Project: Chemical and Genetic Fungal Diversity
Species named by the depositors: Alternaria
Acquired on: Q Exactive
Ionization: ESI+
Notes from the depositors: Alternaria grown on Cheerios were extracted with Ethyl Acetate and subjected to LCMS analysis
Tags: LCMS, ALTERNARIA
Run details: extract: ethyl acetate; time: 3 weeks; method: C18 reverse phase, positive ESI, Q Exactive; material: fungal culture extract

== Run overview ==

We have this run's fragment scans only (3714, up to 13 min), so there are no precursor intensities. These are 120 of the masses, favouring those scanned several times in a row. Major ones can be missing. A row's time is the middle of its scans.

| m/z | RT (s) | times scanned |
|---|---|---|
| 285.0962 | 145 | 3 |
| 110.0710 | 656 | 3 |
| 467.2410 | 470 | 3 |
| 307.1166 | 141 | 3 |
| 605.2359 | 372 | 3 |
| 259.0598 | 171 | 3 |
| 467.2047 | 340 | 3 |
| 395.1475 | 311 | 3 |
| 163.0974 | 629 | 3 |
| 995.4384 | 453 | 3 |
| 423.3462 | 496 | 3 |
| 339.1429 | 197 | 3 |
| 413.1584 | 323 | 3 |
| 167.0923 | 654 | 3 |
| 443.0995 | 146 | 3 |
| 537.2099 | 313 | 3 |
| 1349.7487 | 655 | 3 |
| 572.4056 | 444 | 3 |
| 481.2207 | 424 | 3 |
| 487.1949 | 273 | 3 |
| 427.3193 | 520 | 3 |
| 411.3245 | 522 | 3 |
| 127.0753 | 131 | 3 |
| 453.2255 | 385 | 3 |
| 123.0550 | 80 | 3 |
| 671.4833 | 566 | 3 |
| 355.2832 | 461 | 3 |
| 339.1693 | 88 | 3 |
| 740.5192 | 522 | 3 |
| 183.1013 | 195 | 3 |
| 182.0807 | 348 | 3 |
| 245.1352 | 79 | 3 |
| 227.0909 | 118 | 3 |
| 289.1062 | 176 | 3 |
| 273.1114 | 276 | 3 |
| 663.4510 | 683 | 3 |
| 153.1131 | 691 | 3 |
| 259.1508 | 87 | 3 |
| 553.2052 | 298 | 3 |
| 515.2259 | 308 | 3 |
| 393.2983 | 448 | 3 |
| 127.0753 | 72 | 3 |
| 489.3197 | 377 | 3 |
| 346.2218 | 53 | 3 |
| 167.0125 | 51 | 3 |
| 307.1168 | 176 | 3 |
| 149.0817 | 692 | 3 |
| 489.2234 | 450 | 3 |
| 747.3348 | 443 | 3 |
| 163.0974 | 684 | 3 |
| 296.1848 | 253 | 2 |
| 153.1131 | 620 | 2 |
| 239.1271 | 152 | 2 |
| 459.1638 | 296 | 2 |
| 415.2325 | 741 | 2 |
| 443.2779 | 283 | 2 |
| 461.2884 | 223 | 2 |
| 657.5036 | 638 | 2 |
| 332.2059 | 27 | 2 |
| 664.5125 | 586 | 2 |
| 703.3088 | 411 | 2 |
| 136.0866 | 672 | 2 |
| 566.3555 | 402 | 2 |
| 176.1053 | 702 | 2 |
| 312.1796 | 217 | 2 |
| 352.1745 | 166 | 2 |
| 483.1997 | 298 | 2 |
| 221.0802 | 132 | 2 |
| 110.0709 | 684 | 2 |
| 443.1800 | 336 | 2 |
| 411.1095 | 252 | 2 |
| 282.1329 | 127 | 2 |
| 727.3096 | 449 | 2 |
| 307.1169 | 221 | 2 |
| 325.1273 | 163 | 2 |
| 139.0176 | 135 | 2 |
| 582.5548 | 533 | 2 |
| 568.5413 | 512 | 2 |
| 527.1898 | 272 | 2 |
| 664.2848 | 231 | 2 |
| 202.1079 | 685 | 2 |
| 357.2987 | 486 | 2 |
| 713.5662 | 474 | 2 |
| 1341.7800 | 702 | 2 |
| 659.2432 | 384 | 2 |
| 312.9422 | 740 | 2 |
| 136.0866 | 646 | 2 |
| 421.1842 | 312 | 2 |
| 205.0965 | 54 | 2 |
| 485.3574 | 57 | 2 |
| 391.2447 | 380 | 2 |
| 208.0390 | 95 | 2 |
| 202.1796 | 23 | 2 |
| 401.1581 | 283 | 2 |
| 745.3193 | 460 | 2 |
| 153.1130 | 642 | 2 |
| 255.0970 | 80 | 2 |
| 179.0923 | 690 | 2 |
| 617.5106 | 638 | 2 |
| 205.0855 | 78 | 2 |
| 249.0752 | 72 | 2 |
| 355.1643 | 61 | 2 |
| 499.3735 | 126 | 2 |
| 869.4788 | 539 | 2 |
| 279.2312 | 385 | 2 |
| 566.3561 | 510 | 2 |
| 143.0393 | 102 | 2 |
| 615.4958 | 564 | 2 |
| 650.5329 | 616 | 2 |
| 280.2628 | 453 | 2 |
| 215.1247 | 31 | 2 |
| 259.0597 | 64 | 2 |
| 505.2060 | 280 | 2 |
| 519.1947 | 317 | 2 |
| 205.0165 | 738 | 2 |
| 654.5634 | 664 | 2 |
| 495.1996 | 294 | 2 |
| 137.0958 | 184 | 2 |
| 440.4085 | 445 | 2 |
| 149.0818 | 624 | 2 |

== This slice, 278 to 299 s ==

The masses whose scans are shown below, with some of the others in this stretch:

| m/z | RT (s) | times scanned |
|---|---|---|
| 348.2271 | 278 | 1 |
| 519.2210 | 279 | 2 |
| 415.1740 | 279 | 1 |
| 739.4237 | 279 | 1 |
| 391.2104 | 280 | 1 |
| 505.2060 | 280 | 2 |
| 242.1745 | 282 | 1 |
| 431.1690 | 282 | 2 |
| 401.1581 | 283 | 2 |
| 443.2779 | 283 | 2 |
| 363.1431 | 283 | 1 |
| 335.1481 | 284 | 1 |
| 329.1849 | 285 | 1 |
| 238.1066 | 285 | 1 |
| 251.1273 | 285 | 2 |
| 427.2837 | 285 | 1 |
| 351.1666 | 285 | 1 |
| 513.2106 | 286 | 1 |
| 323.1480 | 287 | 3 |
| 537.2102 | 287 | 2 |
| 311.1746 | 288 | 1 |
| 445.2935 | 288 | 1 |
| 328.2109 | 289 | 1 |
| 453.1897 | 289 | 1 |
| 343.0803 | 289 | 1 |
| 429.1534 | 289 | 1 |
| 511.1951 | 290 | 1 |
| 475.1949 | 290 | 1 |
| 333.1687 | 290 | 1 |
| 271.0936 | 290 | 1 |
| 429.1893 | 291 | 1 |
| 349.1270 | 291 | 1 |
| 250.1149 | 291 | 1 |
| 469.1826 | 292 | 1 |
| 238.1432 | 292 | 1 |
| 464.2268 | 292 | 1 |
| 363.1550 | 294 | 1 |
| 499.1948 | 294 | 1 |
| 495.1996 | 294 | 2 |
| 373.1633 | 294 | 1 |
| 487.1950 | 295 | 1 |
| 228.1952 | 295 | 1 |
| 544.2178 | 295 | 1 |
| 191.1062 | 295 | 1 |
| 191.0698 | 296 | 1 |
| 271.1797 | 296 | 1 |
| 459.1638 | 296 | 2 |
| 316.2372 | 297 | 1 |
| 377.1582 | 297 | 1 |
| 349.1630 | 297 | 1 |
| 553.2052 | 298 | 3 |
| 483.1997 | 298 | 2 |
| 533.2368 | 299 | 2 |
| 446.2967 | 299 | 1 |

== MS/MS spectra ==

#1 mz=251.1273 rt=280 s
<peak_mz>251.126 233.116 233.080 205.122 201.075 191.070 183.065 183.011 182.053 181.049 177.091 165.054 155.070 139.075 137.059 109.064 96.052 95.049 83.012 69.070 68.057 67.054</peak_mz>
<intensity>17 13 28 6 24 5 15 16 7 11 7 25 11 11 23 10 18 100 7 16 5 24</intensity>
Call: C14H19O4+; most likely C14H18O4 as [M+H]+. No structure assigned.
Fragment ions:
67.054: C5H7+ loss of C9H12O4
69.070: C5H9+ loss of C9H10O4
83.012: C4H3O2+ loss of C10H16O2
95.049: C6H7O+ loss of C8H12O3
109.064: C7H9O+ loss of C7H10O3
137.059: C8H9O2+ loss of C6H10O2
139.075: C8H11O2+ loss of C6H8O2
155.070: C8H11O3+ loss of C6H8O
165.054: C9H9O3+ loss of C5H10O
177.091: C11H13O2+ loss of C3H6O2
181.049: C9H9O4+ loss of C5H10
183.065: C9H11O4+ loss of C5H8
191.070: C11H11O3+ loss of C3H8O
205.122: C13H17O2+ loss of CH2O2
233.116: C14H17O3+ loss of H2O
251.126: precursor

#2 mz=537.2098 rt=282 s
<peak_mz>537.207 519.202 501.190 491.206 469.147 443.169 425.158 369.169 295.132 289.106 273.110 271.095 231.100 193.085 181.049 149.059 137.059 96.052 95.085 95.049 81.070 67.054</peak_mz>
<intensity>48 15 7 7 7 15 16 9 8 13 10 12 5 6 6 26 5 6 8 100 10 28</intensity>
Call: The ion is C30H33O9+.
Fragment ions:
67.054: C5H7+
81.070: C6H9+
95.049: C6H7O+
95.085: C7H11+
137.059: C8H9O2+
149.059: C9H9O2+
181.049: C9H9O4+
193.085: C11H13O3+
231.100: C14H15O3+
271.095: C16H15O4+
273.110: C16H17O4+
289.106: C16H17O5+
295.132: C19H19O3+
369.169: C22H25O5+ loss of C8H8O4
425.158: C24H25O7+ loss of C6H8O2
443.169: C24H27O8+ loss of C6H6O
469.147: C25H25O9+ loss of C5H8
491.206: C29H31O7+ loss of CH2O2
501.190: C30H29O7+ loss of 2 H2O
519.202: C30H31O8+ loss of H2O
537.207: precursor

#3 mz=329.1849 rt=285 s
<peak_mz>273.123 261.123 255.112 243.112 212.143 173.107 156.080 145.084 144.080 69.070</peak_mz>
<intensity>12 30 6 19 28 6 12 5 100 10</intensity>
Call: C19H25N2O3+; most likely C19H24N2O3 as [M+H]+. No structure assigned. Class: Indoles and derivatives.
Fragment ions:
69.070: C5H9+
144.080: C10H10N+ loss of C9H15NO3
156.080: C11H10N+ loss of C8H15NO3
173.107: C11H13N2+ loss of C8H12O3
212.143: C15H18N+ loss of C4H7NO3
243.112: C14H15N2O2+ loss of C5H10O
255.112: C15H15N2O2+ loss of C4H10O
261.123: C14H17N2O3+ loss of C5H8
273.123: C15H17N2O3+ loss of C4H8

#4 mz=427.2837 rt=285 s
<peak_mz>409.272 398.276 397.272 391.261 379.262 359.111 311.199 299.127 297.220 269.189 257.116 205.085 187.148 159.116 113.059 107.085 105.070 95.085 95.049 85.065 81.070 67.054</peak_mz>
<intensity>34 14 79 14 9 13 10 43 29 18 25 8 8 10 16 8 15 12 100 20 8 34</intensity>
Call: The ion is C27H39O4+.
Fragment ions:
67.054: C5H7+
81.070: C6H9+
85.065: C5H9O+
95.049: C6H7O+
95.085: C7H11+
105.070: C8H9+
107.085: C8H11+
113.059: C6H9O2+
159.116: C12H15+
187.148: C14H19+
205.085: C12H13O3+
257.116: C16H17O3+ loss of C11H22O
269.189: C19H25O+ loss of C8H14O3
297.220: C21H29O+ loss of C6H10O3
299.127: C18H19O4+ loss of C9H20
311.199: C21H27O2+ loss of C6H12O2
379.262: C26H35O2+ loss of CH4O2
391.261: C27H35O2+ loss of 2 H2O
397.272: C26H37O3+ loss of CH2O
409.272: C27H37O3+ loss of H2O

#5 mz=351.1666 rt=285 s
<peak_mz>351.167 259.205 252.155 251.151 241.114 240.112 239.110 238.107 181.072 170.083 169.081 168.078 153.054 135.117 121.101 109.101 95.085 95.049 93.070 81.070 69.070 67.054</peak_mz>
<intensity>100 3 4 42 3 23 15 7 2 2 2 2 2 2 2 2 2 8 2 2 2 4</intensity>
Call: Elutes with scan 3, and together they fit one molecule, C19H24N2O3, as [M+H]+ there and [M+Na]+ here. That would make the ion C19H24N2NaO3+.
Fragment ions:
67.054: C5H7+
69.070: C5H9+
81.070: C6H9+
93.070: C7H9+
95.049: C6H7O+
95.085: C7H11+
109.101: C8H13+
153.054: C8H9O3+ loss of C11H15N2Na
168.078: C10H11NNa+ loss of C9H13NO3
238.107: C13H15N2NaO+•
240.112: C14H17NaO2+•
251.151: C15H20N2Na+ loss of C4H4O3
351.167: precursor

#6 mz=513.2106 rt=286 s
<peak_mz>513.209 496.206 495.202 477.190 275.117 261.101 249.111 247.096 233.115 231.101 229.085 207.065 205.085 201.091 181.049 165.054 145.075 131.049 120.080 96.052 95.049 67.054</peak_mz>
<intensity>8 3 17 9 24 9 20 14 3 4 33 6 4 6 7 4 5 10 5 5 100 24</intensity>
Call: The ion is C28H33O9+.
Fragment ions:
67.054: C5H7+
95.049: C6H7O+
131.049: C9H7O+
181.049: C9H9O4+
201.091: C13H13O2+
207.065: C11H11O4+
229.085: C14H13O3+
231.101: C14H15O3+
247.096: C14H15O4+
249.111: C14H17O4+
477.190: C28H29O7+ loss of 2 H2O
495.202: C28H31O8+ loss of H2O
513.209: precursor

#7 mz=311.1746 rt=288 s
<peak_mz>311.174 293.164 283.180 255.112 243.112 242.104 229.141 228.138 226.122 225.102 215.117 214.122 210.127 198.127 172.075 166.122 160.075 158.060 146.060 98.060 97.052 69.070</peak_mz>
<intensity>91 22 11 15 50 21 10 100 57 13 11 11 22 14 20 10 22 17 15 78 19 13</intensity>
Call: C19H23N2O2+; most likely C19H22N2O2 as [M+H]+. No structure assigned.
Fragment ions:
69.070: C5H9+
98.060: C5H8NO+
146.060: C9H8NO+ loss of C10H15NO
158.060: C10H8NO+ loss of C9H15NO
160.075: C10H10NO+ loss of C9H13NO
166.122: C10H16NO+ loss of C9H7NO
172.075: C11H10NO+ loss of C8H13NO
198.127: C14H16N+ loss of C5H7NO2
210.127: C15H16N+ loss of C4H7NO2
214.122: C14H16NO+ loss of C5H7NO
215.117: C13H15N2O+ loss of C6H8O
225.102: C14H13N2O+ loss of C5H10O
226.122: C15H16NO+ loss of C4H7NO
228.138: C15H18NO+ loss of C4H5NO
242.104: C14H14N2O2+•
243.112: C14H15N2O2+ loss of C5H8
255.112: C15H15N2O2+ loss of C4H8
283.180: C18H23N2O+ loss of CO
293.164: C19H21N2O+ loss of H2O
311.174: precursor

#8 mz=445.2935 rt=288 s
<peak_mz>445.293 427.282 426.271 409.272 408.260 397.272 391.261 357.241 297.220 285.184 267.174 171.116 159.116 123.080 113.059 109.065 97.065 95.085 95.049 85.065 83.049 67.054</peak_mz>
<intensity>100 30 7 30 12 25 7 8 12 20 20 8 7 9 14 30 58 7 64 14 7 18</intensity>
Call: The ion is C27H41O5+.
Fragment ions:
67.054: C5H7+
83.049: C5H7O+
85.065: C5H9O+
95.049: C6H7O+
95.085: C7H11+
97.065: C6H9O+
109.065: C7H9O+
113.059: C6H9O2+
123.080: C8H11O+
159.116: C12H15+
171.116: C13H15+
267.174: C19H23O+ loss of C8H18O4
285.184: C19H25O2+ loss of C8H16O3
297.220: C21H29O+ loss of C6H12O4
357.241: C23H33O3+ loss of C4H8O2
391.261: C27H35O2+ loss of 3 H2O
397.272: C26H37O3+ loss of CH4O2
409.272: C27H37O3+ loss of 2 H2O
427.282: C27H39O4+ loss of H2O
445.293: precursor

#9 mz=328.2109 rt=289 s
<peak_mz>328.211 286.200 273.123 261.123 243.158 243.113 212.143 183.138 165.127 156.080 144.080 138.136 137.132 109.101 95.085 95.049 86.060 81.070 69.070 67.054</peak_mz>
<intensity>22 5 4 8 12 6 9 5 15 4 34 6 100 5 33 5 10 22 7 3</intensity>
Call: The ion is C17H30NO5+.
Fragment ions:
69.070: C5H9+
81.070: C6H9+
86.060: C4H8NO+
95.049: C6H7O+
95.085: C7H11+
109.101: C8H13+
137.132: C10H17+ loss of C7H13NO5
144.080: C10H10N+
156.080: C11H10N+
165.127: C11H17O+ loss of C6H13NO4
183.138: C11H19O2+ loss of C6H11NO3
212.143: C15H18N+
243.158: C13H23O4+ loss of C4H7NO
286.200: C15H28NO4+ loss of C2H2O
328.211: precursor

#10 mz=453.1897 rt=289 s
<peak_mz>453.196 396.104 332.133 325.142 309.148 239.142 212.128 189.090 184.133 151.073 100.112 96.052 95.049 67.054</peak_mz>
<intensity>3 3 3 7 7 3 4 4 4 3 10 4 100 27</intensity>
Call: The ion is C26H29O7+.
Fragment ions:
67.054: C5H7+
95.049: C6H7O+
309.148: C20H21O3+ loss of C6H8O4
325.142: C20H21O4+ loss of C6H8O3

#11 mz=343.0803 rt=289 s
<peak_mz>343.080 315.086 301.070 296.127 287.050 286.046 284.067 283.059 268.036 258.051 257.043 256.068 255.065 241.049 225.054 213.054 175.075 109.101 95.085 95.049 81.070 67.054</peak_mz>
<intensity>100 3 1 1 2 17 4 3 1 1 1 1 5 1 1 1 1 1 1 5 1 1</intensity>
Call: C18H15O7+; most likely C18H14O7 as [M+H]+. No structure assigned.
Possible structures for C18H14O7 [M+H]+ (probability):
Acetylquestinol, COc1cc(O)cc2c1C(=O)c1c(O)cc(COC(C)=O)cc1C2=O, p=0.16
Omega-Acetylcarviolin, COc1cc(COC(C)=O)cc2c1C(=O)c1c(O)cc(O)cc1C2=O, p=0.05
not listed, p=0.79
Fragment ions:
67.054: C5H7+
81.070: C6H9+
95.049: C6H7O+
175.075: C11H11O2+ loss of C7H4O5
255.065: C15H11O4+ loss of C3H4O3
257.043: C14H9O5+ loss of C4H6O2
283.059: C16H11O5+ loss of C2H4O2
284.067: C16H12O5+•
286.046: C15H10O6+•
301.070: C16H13O6+ loss of C2H2O
315.086: C17H15O6+ loss of CO
343.080: precursor

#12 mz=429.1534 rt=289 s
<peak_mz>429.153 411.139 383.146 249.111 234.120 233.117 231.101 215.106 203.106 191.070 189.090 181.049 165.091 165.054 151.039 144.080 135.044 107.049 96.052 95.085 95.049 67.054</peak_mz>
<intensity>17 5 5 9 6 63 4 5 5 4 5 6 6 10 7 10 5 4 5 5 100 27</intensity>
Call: The ion is C23H25O8+.
Fragment ions:
67.054: C5H7+
95.049: C6H7O+
95.085: C7H11+
107.049: C7H7O+
135.044: C8H7O2+
151.039: C8H7O3+
165.054: C9H9O3+
165.091: C10H13O2+
181.049: C9H9O4+
189.090: C12H13O2+
191.070: C11H11O3+
203.106: C13H15O2+
215.106: C14H15O2+
231.101: C14H15O3+ loss of C9H10O5
233.117: C14H17O3+ loss of C9H8O5
249.111: C14H17O4+ loss of C9H8O4
429.153: precursor

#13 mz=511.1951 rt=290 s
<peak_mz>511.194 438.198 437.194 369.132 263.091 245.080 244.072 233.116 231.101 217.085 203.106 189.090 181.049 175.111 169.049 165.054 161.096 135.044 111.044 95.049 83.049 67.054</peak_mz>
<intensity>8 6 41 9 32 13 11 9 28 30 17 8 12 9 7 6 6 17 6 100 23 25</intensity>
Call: C28H31O9+; most likely C28H30O9 as [M+H]+. No structure assigned.
Fragment ions:
67.054: C5H7+
83.049: C5H7O+
95.049: C6H7O+
111.044: C6H7O2+
135.044: C8H7O2+
161.096: C11H13O+
165.054: C9H9O3+
169.049: C8H9O4+
175.111: C12H15O+
181.049: C9H9O4+
189.090: C12H13O2+
203.106: C13H15O2+
217.085: C13H13O3+
231.101: C14H15O3+
233.116: C14H17O3+
244.072: C14H12O4+•
245.080: C14H13O4+
263.091: C14H15O5+
369.132: C21H21O6+ loss of C7H10O3
437.194: C26H29O6+ loss of C2H2O3
511.194: precursor

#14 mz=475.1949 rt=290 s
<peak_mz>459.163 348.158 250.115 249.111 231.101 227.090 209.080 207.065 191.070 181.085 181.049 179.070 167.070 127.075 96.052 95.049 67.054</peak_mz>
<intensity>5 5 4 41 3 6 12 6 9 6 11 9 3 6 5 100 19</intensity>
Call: Best ion formula, uncertain: C25H31O9+.
Fragment ions:
67.054: C5H7+
95.049: C6H7O+
127.075: C7H11O2+
179.070: C10H11O3+
181.049: C9H9O4+
181.085: C10H13O3+
191.070: C11H11O3+
207.065: C11H11O4+
209.080: C11H13O4+
227.090: C11H15O5+
249.111: C14H17O4+
459.163: C24H27O9+ loss of CH4

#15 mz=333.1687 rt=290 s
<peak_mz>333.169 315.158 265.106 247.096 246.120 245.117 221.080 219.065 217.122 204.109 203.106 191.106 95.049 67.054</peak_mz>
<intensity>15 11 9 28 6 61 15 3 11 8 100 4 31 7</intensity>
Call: The ion is C19H25O5+.
Fragment ions:
67.054: C5H7+
95.049: C6H7O+
191.106: C12H15O2+ loss of C7H10O3
203.106: C13H15O2+ loss of C6H10O3
217.122: C14H17O2+ loss of C5H8O3
221.080: C12H13O4+ loss of C7H12O
245.117: C15H17O3+ loss of C4H8O2
247.096: C14H15O4+ loss of C5H10O
265.106: C14H17O5+ loss of C5H8
315.158: C19H23O4+ loss of H2O
333.169: precursor

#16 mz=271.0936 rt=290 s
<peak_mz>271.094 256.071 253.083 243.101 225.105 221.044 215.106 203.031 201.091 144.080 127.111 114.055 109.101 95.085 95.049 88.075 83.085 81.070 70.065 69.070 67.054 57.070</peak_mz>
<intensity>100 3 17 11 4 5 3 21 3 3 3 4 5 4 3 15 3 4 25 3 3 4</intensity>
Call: Losses from the precursor: H2O to 253.083, C5H8 to 203.031. Fragments with one fitting formula: 127.111 C8H15O+, 114.055 C5H8NO2+, 109.101 C8H13+, 95.085 C7H11+, 95.049 C6H7O+, 88.075 C4H10NO+, 83.085 C6H11+, 81.070 C6H9+, 70.065 C4H8N+, 69.070 C5H9+, 67.054 C5H7+, 57.070 C4H9+. Possible markers: 70.065 (proline immonium).

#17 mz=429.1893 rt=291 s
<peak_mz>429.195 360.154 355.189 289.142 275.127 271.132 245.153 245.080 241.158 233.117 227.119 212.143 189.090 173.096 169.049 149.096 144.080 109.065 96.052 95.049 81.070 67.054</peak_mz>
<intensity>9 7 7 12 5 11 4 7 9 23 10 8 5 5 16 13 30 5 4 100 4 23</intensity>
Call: C24H29O7+; most likely C24H28O7 as [M+H]+. No structure assigned.
Fragment ions:
67.054: C5H7+
81.070: C6H9+
95.049: C6H7O+
109.065: C7H9O+
149.096: C10H13O+
169.049: C8H9O4+
173.096: C12H13O+
189.090: C12H13O2+
233.117: C14H17O3+ loss of C10H12O4
241.158: C17H21O+ loss of C7H8O6
245.080: C14H13O4+ loss of C10H16O3
245.153: C16H21O2+ loss of C8H8O5
271.132: C17H19O3+ loss of C7H10O4
275.127: C16H19O4+ loss of C8H10O3
289.142: C17H21O4+ loss of C7H8O3
355.189: C22H27O4+ loss of C2H2O3
429.195: precursor

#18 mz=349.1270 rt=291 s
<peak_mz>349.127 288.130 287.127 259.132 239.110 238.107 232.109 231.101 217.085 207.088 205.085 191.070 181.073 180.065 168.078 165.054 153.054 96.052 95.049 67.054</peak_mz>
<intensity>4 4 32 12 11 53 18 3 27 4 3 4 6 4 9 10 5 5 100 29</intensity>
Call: C18H21O7+; most likely C18H20O7 as [M+H]+. No structure assigned.
Fragment ions:
67.054: C5H7+
95.049: C6H7O+
153.054: C8H9O3+ loss of C10H12O4
165.054: C9H9O3+ loss of C9H12O4
217.085: C13H13O3+ loss of C5H8O4
232.109: C14H16O3+•
259.132: C16H19O3+ loss of C2H2O4
287.127: C17H19O4+ loss of CH2O3
349.127: precursor

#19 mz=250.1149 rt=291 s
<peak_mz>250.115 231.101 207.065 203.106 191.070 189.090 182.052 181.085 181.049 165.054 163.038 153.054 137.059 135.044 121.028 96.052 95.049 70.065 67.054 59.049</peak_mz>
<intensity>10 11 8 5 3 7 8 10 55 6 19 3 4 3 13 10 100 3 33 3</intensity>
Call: C14H17O4+; most likely C14H16O4 as [M+H]+. No structure assigned. What was isolated is the M+1 isotope of that ion.

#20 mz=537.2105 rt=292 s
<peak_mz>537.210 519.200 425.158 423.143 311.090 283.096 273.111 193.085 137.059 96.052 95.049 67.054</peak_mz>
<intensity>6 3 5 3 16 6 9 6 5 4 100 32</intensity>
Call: The ion is C30H33O9+.
Fragment ions:
67.054: C5H7+
95.049: C6H7O+
137.059: C8H9O2+
193.085: C11H13O3+
273.111: C16H17O4+
283.096: C17H15O4+
311.090: C18H15O5+
425.158: C24H25O7+ loss of C6H8O2
537.210: precursor

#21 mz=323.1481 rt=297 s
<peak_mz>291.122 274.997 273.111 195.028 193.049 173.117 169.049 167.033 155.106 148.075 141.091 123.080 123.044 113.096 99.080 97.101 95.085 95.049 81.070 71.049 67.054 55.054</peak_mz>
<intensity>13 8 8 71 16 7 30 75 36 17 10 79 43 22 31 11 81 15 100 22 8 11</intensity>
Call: [M+H]+ of C17H22O6; best candidate, uncertain: COC1CCCC(C)OC(=O)Cc2cc(O)cc(O)c2C(=O)C1.
Possible structures for C17H22O6 [M+H]+ (probability):
COC1CCCC(C)OC(=O)Cc2cc(O)cc(O)c2C(=O)C1, p=0.58
COC1CCC(=O)c2c(O)cc(O)cc2CC(=O)OC(C)CC1, p=0.05
not listed, p=0.37
Fragment ions:
55.054: C4H7+
67.054: C5H7+
71.049: C4H7O+
81.070: C6H9+
95.049: C6H7O+
95.085: C7H11+
97.101: C7H13+
99.080: C6H11O+
113.096: C7H13O+
123.044: C7H7O2+
123.080: C8H11O+
141.091: C8H13O2+ loss of C9H10O4
155.106: C9H15O2+ loss of C8H8O4
167.033: C8H7O4+ loss of C9H16O2
169.049: C8H9O4+ loss of C9H14O2
173.117: C9H17O3+ loss of C8H6O3
193.049: C10H9O4+ loss of C7H14O2
195.028: C9H7O5+ loss of C8H16O
273.111: C16H17O4+
291.122: C16H19O5+ loss of CH4O

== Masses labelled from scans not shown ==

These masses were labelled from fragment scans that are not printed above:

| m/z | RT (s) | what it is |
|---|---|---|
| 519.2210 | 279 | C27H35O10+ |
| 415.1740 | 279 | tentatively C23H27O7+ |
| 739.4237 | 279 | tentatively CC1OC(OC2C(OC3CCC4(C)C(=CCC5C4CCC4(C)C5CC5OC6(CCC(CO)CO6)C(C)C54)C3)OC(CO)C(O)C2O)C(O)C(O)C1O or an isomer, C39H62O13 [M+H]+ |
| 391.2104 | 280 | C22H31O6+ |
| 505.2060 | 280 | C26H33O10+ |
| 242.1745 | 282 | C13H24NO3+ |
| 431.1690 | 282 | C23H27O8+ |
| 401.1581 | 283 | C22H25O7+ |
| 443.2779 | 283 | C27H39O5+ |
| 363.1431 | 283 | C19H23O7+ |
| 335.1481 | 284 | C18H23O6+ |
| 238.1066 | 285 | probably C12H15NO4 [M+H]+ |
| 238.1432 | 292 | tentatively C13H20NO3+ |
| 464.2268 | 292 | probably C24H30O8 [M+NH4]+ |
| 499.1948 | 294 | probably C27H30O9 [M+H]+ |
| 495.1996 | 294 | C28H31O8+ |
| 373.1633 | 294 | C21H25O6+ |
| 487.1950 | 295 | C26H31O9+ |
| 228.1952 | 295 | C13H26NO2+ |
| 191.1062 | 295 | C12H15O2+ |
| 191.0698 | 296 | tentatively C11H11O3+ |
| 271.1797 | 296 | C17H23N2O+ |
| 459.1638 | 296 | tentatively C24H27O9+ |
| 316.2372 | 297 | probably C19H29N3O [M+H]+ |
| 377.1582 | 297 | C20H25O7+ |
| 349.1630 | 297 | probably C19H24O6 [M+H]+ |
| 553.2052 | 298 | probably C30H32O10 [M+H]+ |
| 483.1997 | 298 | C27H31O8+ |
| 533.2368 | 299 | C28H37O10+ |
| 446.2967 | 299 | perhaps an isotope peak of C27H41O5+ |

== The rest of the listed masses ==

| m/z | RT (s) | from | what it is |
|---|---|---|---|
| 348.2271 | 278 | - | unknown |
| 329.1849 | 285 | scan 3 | probably C19H24N2O3 [M+H]+ |
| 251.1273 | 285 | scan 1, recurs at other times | probably C14H18O4 [M+H]+ (perhaps background, or a peak's tail) |
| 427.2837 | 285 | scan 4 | C27H39O4+ |
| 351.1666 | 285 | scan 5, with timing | probably [M+Na]+ of the molecule that gives 329.1849 (C19H24N2O3) |
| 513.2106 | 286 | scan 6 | C28H33O9+ |
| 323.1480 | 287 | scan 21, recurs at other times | tentatively COC1CCCC(C)OC(=O)Cc2cc(O)cc(O)c2C(=O)C1, C17H22O6 [M+H]+ (perhaps background, or a peak's tail) |
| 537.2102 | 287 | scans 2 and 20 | C30H33O9+ |
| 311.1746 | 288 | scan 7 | probably C19H22N2O2 [M+H]+ |
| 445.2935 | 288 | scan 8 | C27H41O5+ |
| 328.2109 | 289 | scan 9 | C17H30NO5+ |
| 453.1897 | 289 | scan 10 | C26H29O7+ |
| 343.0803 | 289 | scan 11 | probably C18H14O7 [M+H]+ |
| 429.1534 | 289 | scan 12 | C23H25O8+ |
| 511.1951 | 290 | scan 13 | probably C28H30O9 [M+H]+ |
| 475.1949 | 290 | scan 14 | tentatively C25H31O9+ |
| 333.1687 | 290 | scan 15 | C19H25O5+ |
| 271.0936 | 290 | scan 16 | unknown |
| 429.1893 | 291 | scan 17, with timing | probably [M+H-H2O]+ of the molecule that gives 464.2268 (C24H30O8) |
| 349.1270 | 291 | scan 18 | probably C18H20O7 [M+H]+ |
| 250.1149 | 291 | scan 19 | perhaps an isotope peak of C14H17O4+ |
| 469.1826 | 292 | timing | probably [M+Na]+ of the molecule that gives 464.2268 (C24H30O8) |
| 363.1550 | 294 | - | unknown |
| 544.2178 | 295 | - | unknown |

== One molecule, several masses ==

- At 285 s, 2 masses probably come from one molecule, C19H24N2O3: 329.1849 [M+H]+ and 351.1666 [M+Na]+.
- At 292 s, 3 masses probably come from one molecule, C24H30O8: 464.2268 [M+NH4]+, 469.1826 [M+Na]+ and 429.1893 [M+H-H2O]+.